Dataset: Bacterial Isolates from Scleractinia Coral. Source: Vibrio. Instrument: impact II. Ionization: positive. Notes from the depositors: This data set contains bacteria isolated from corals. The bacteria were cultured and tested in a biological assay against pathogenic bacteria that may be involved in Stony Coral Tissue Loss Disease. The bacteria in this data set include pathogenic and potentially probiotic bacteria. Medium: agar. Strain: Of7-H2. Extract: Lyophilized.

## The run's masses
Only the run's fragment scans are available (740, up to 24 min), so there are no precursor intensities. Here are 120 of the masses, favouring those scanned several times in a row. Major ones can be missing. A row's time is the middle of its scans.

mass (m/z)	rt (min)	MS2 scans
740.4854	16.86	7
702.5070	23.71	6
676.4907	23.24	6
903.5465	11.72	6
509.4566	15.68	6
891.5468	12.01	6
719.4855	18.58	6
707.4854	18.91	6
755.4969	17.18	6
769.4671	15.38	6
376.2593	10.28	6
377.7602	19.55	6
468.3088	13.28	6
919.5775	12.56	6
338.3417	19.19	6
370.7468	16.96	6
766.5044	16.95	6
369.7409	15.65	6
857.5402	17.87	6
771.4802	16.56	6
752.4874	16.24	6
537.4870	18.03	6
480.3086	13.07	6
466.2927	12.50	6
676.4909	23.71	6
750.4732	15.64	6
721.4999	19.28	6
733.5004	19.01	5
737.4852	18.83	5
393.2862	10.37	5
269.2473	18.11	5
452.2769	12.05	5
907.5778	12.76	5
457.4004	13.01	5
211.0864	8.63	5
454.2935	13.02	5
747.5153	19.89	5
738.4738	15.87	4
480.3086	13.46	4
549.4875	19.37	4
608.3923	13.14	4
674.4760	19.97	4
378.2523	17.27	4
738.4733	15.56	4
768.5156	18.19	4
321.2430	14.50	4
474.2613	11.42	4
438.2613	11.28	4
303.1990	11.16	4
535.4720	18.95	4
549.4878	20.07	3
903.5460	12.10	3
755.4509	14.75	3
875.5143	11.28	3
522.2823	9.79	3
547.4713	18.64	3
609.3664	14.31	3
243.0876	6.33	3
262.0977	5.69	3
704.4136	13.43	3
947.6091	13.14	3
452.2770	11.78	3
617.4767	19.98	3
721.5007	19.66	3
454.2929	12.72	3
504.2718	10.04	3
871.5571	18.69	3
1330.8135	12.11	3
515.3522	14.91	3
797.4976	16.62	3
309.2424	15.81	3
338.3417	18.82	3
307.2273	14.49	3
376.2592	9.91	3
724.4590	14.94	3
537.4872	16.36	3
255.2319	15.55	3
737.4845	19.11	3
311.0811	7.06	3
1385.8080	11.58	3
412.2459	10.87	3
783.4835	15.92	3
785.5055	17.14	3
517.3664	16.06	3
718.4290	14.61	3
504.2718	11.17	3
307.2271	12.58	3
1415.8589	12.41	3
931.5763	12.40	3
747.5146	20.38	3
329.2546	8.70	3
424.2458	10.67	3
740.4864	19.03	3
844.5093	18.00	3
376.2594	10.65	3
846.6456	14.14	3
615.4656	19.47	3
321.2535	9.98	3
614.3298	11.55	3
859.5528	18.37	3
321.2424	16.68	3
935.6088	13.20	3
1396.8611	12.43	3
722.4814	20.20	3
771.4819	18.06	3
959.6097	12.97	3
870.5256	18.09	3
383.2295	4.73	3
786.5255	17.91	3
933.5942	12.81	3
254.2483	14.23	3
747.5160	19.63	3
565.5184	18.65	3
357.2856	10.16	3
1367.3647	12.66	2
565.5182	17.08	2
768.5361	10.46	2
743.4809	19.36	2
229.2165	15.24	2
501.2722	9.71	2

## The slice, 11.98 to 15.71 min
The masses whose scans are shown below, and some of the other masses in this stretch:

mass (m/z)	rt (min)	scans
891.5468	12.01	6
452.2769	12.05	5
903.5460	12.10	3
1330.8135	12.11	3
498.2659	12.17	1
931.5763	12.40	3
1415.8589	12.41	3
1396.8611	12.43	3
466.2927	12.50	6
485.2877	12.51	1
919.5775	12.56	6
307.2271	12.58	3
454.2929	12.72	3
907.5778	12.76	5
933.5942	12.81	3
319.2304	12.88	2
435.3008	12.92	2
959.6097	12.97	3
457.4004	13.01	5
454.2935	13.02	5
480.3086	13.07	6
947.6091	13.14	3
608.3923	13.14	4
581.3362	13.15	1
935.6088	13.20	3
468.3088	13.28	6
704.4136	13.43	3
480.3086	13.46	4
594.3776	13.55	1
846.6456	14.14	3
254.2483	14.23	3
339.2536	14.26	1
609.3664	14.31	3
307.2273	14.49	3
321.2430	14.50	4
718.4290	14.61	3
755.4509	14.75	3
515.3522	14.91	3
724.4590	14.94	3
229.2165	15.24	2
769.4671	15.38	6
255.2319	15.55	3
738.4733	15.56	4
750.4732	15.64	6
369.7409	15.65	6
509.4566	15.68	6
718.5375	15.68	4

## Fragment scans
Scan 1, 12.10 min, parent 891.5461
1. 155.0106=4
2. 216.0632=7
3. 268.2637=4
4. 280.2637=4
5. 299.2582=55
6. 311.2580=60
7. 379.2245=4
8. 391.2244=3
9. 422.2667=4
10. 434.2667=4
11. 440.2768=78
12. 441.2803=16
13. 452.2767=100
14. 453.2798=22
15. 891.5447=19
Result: Ion formula probably C41H76N7O14+. What was isolated is the M+1 isotope of that ion. (p = 0.63)

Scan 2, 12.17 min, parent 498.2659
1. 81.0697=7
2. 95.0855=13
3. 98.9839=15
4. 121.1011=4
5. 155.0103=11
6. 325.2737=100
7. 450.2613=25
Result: Losses from the precursor: CH4S to 450.2613. Small ions: 95.0855 C7H11+, 81.0697 C6H9+. No confident formula. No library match.

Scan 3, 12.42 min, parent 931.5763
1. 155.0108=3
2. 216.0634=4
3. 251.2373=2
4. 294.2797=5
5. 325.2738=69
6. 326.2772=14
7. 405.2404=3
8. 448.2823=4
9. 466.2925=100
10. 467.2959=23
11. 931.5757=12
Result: Ion formula probably C44H89N2O14P2+. (p = 0.81) Likely class: Glycerophospholipids.

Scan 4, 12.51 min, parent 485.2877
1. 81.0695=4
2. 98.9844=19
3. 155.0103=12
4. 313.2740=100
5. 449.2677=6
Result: A weak lead: LPG 16:0, C22H45O9P, [M+H]+. (p = 0.70)

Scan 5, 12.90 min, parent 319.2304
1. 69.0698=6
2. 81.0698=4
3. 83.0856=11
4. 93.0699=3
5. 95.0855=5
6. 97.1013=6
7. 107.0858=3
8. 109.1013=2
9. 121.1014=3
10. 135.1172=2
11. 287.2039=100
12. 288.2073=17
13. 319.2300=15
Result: Losses from the precursor: CH4O to 287.2039. Small ions: 97.1013 C7H13+, 83.0856 C6H11+, 69.0698 C5H9+. Tentative formulas, best first: C17H35O3S+, score 0.87. The first would be C17H34O3S as [M+H]+. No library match.

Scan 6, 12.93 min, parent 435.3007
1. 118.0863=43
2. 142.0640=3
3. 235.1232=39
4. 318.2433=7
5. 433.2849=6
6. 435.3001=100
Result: Likely formula C28H38N2O2 ([M+H]+, ion C28H39N2O2+). (p = 0.72).
Possible structures for C28H38N2O2 [M+H]+ (probability): butoprozine, CCCCN(CCCC)CCCOc1ccc(C(=O)c2c(CC)cc3ccccn23)cc1 0.11 | something else 0.89

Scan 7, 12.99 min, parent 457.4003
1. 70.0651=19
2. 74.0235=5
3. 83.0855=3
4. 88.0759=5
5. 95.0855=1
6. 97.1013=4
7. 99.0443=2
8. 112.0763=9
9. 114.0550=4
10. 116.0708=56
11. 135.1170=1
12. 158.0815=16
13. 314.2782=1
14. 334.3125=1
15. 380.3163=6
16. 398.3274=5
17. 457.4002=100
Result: Tentative formulas, best first: C26H53N2O4+, score 0.78. The first would be C26H52N2O4 as [M+H]+. Under C26H53N2O4+: fragment formulas: 116.0708 C5H10NO2+, 70.0651 C4H8N+. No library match.

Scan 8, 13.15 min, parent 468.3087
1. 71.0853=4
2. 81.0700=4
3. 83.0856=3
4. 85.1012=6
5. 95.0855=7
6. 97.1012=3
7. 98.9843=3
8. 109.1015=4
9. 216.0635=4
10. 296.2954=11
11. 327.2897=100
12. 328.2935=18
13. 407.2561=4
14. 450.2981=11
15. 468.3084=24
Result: Peaks explained: 450.2981 C22H45NO6P+, 327.2897 C20H39O3+, 296.2954 C19H38NO+. LPE 17:0, C22H46NO7P, [M+H]+; lysophosphatidylethanolamine by its class-specific fragments.

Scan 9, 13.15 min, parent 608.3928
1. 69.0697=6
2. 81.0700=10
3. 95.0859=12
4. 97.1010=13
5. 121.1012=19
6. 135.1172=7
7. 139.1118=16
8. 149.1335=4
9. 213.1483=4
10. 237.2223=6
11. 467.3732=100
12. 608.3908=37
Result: Ion formula C30H59NO9P+; adduct and structure open. (p = 0.95) Likely class: Glycerophospholipids.

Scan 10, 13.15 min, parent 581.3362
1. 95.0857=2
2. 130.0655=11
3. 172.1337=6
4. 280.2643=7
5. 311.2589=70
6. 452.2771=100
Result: Small ions: 172.1337 C9H18NO2+, 130.0655 C9H8N+. No confident formula. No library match.

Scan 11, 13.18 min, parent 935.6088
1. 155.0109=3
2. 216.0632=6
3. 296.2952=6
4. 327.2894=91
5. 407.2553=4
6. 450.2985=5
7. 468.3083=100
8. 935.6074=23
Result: Appears at about the same time as scan 8, and together they fit one molecule, C22H46NO7P, as [M+H]+ there and [2M+H]+ here. So this ion is probably C44H93N2O14P2+.

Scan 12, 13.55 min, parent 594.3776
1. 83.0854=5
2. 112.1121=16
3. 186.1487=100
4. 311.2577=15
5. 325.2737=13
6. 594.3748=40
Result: Small ions: 112.1121 C7H14N+. Tentative formulas, best first: C29H57NO9P+, score 0.41; C36H52NO6+, score 0.26. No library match.

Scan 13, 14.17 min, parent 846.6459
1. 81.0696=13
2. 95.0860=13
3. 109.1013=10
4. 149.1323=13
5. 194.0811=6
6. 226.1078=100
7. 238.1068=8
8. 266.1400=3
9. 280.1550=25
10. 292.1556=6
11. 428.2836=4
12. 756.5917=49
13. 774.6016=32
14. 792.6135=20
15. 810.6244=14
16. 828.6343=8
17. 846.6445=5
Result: Losses from the precursor: 2 H2O to 810.6244, 3 H2O to 792.6135. Small ions: 149.1323 C11H17+, 109.1013 C8H13+, 95.0860 C7H11+, 81.0696 C6H9+. No confident formula. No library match.

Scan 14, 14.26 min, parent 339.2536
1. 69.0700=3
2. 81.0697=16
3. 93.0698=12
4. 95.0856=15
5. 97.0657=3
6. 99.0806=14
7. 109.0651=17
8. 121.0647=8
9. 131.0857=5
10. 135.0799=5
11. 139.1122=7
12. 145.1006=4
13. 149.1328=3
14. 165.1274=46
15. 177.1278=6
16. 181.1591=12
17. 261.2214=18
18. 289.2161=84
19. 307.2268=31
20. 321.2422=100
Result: Assigned product ions: 321.2422 C20H33O3+, 289.2161 C19H29O2+. Likely formula C20H34O4 ([M+H]+, ion C20H35O4+). (p = 0.96)

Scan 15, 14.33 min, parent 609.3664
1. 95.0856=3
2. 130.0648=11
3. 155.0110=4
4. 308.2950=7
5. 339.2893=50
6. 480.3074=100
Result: Small ions: 130.0648 C9H8N+. Tentative formulas, best first: C32H54N2O7P+, score 0.10. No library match.

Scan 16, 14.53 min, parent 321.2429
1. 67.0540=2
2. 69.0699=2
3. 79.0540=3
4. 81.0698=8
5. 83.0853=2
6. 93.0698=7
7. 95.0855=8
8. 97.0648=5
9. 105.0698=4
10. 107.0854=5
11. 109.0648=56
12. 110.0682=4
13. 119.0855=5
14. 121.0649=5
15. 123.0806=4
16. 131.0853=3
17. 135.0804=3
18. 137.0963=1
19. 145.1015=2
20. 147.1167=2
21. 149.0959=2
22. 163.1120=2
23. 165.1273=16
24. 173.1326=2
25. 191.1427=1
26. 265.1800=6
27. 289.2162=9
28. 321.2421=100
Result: Likely formula C20H32O3 ([M+H]+, ion C20H33O3+). (p = 0.83)

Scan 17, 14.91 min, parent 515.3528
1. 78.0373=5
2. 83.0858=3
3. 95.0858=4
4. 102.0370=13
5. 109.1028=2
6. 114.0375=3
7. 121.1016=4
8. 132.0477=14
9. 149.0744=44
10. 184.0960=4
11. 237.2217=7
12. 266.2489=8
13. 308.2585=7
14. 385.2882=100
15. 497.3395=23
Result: Likely formula C27H50N2O5S ([M+H]+, ion C27H51N2O5S+). (p = 0.87). Likely class: Fatty Acyls.
Possible structures for C27H50N2O5S [M+H]+ (probability): CCCCCCC=CCCCCCCCC(=O)SCCNC(=O)CCNC(=O)C(O)C(C)(C)CO (in silico) 0.17 | something else 0.83

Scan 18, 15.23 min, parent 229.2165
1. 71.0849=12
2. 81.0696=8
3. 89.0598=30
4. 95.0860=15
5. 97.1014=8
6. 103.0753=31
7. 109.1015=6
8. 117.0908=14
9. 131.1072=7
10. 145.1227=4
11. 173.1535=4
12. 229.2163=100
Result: Peaks explained: 117.0908 C6H13O2+, 103.0753 C5H11O2+, 95.0860 C7H11+. Likely formula C14H28O2 ([M+H]+, ion C14H29O2+). (p = 0.96). Likely class: Fatty Acyls.
Possible structures for C14H28O2 [M+H]+ (probability): Ethyl dodecanoate, CCCCCCCCCCCC(=O)OCC 0.08 | Myristic acid, CCCCCCCCCCCCCC(=O)O 0.07 | something else 0.85

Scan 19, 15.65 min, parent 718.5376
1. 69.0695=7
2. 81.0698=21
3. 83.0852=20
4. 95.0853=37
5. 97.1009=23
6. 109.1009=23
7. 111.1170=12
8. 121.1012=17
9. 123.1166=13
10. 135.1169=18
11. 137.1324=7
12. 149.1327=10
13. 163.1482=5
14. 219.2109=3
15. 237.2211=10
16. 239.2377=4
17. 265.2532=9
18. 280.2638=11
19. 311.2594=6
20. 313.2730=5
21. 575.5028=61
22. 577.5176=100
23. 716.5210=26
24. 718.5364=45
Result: Fragments are those of a phosphatidylethanolamine. Mass fits PE 34:1, C39H76NO8P, as [M+H]+.

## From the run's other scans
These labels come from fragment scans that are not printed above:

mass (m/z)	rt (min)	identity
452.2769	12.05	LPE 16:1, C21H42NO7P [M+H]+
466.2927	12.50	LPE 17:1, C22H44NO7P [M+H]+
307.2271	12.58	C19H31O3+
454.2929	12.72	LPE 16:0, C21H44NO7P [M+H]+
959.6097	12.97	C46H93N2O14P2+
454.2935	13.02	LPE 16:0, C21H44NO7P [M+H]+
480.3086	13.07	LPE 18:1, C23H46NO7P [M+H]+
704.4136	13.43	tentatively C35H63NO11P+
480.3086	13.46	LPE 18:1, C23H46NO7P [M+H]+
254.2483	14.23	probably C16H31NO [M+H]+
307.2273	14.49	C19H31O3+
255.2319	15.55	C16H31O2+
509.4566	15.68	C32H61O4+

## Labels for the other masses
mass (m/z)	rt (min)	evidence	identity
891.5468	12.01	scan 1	perhaps an isotope peak of C41H76N7O14+
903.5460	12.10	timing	probably [2M+H]+ of the molecule that gives 452.2769 (LPE 16:1)
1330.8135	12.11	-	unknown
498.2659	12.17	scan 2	unknown
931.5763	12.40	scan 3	tentatively C44H89N2O14P2+
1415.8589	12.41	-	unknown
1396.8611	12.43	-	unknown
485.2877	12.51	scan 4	tentatively LPG 16:0, C22H45O9P [M+H]+
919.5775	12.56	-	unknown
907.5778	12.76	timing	probably [2M+H]+ of the molecule that gives 454.2929 (LPE 16:0)
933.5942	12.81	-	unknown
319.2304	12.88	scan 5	unknown
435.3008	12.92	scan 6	probably C28H38N2O2 [M+H]+
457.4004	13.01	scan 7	unknown
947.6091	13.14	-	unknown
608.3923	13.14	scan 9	C30H59NO9P+
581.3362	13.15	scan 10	unknown
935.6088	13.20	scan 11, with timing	probably [2M+H]+ of the molecule that gives 468.3088 (LPE 17:0)
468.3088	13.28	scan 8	LPE 17:0, C22H46NO7P [M+H]+
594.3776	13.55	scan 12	unknown
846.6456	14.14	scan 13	unknown
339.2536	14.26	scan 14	probably C20H34O4 [M+H]+
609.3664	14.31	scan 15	unknown
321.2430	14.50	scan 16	probably C20H32O3 [M+H]+
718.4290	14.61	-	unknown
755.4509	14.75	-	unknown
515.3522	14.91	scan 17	probably C27H50N2O5S [M+H]+
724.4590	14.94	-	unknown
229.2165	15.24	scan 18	probably C14H28O2 [M+H]+
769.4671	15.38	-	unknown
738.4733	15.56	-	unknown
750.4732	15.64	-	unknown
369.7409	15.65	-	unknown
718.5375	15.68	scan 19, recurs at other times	PE 34:1, C39H76NO8P [M+H]+ (perhaps background, or a peak's tail)

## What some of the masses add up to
- At 12.05 min, 2 masses probably come from one molecule, LPE 16:1 (C21H42NO7P): 452.2769 [M+H]+ and 903.5460 [2M+H]+.
- At 12.72 min, 2 masses probably come from one molecule, LPE 16:0 (C21H44NO7P): 454.2929 [M+H]+ and 907.5778 [2M+H]+.
- At 13.28 min, 2 masses probably come from one molecule, LPE 17:0 (C22H46NO7P): 468.3088 [M+H]+ and 935.6088 [2M+H]+.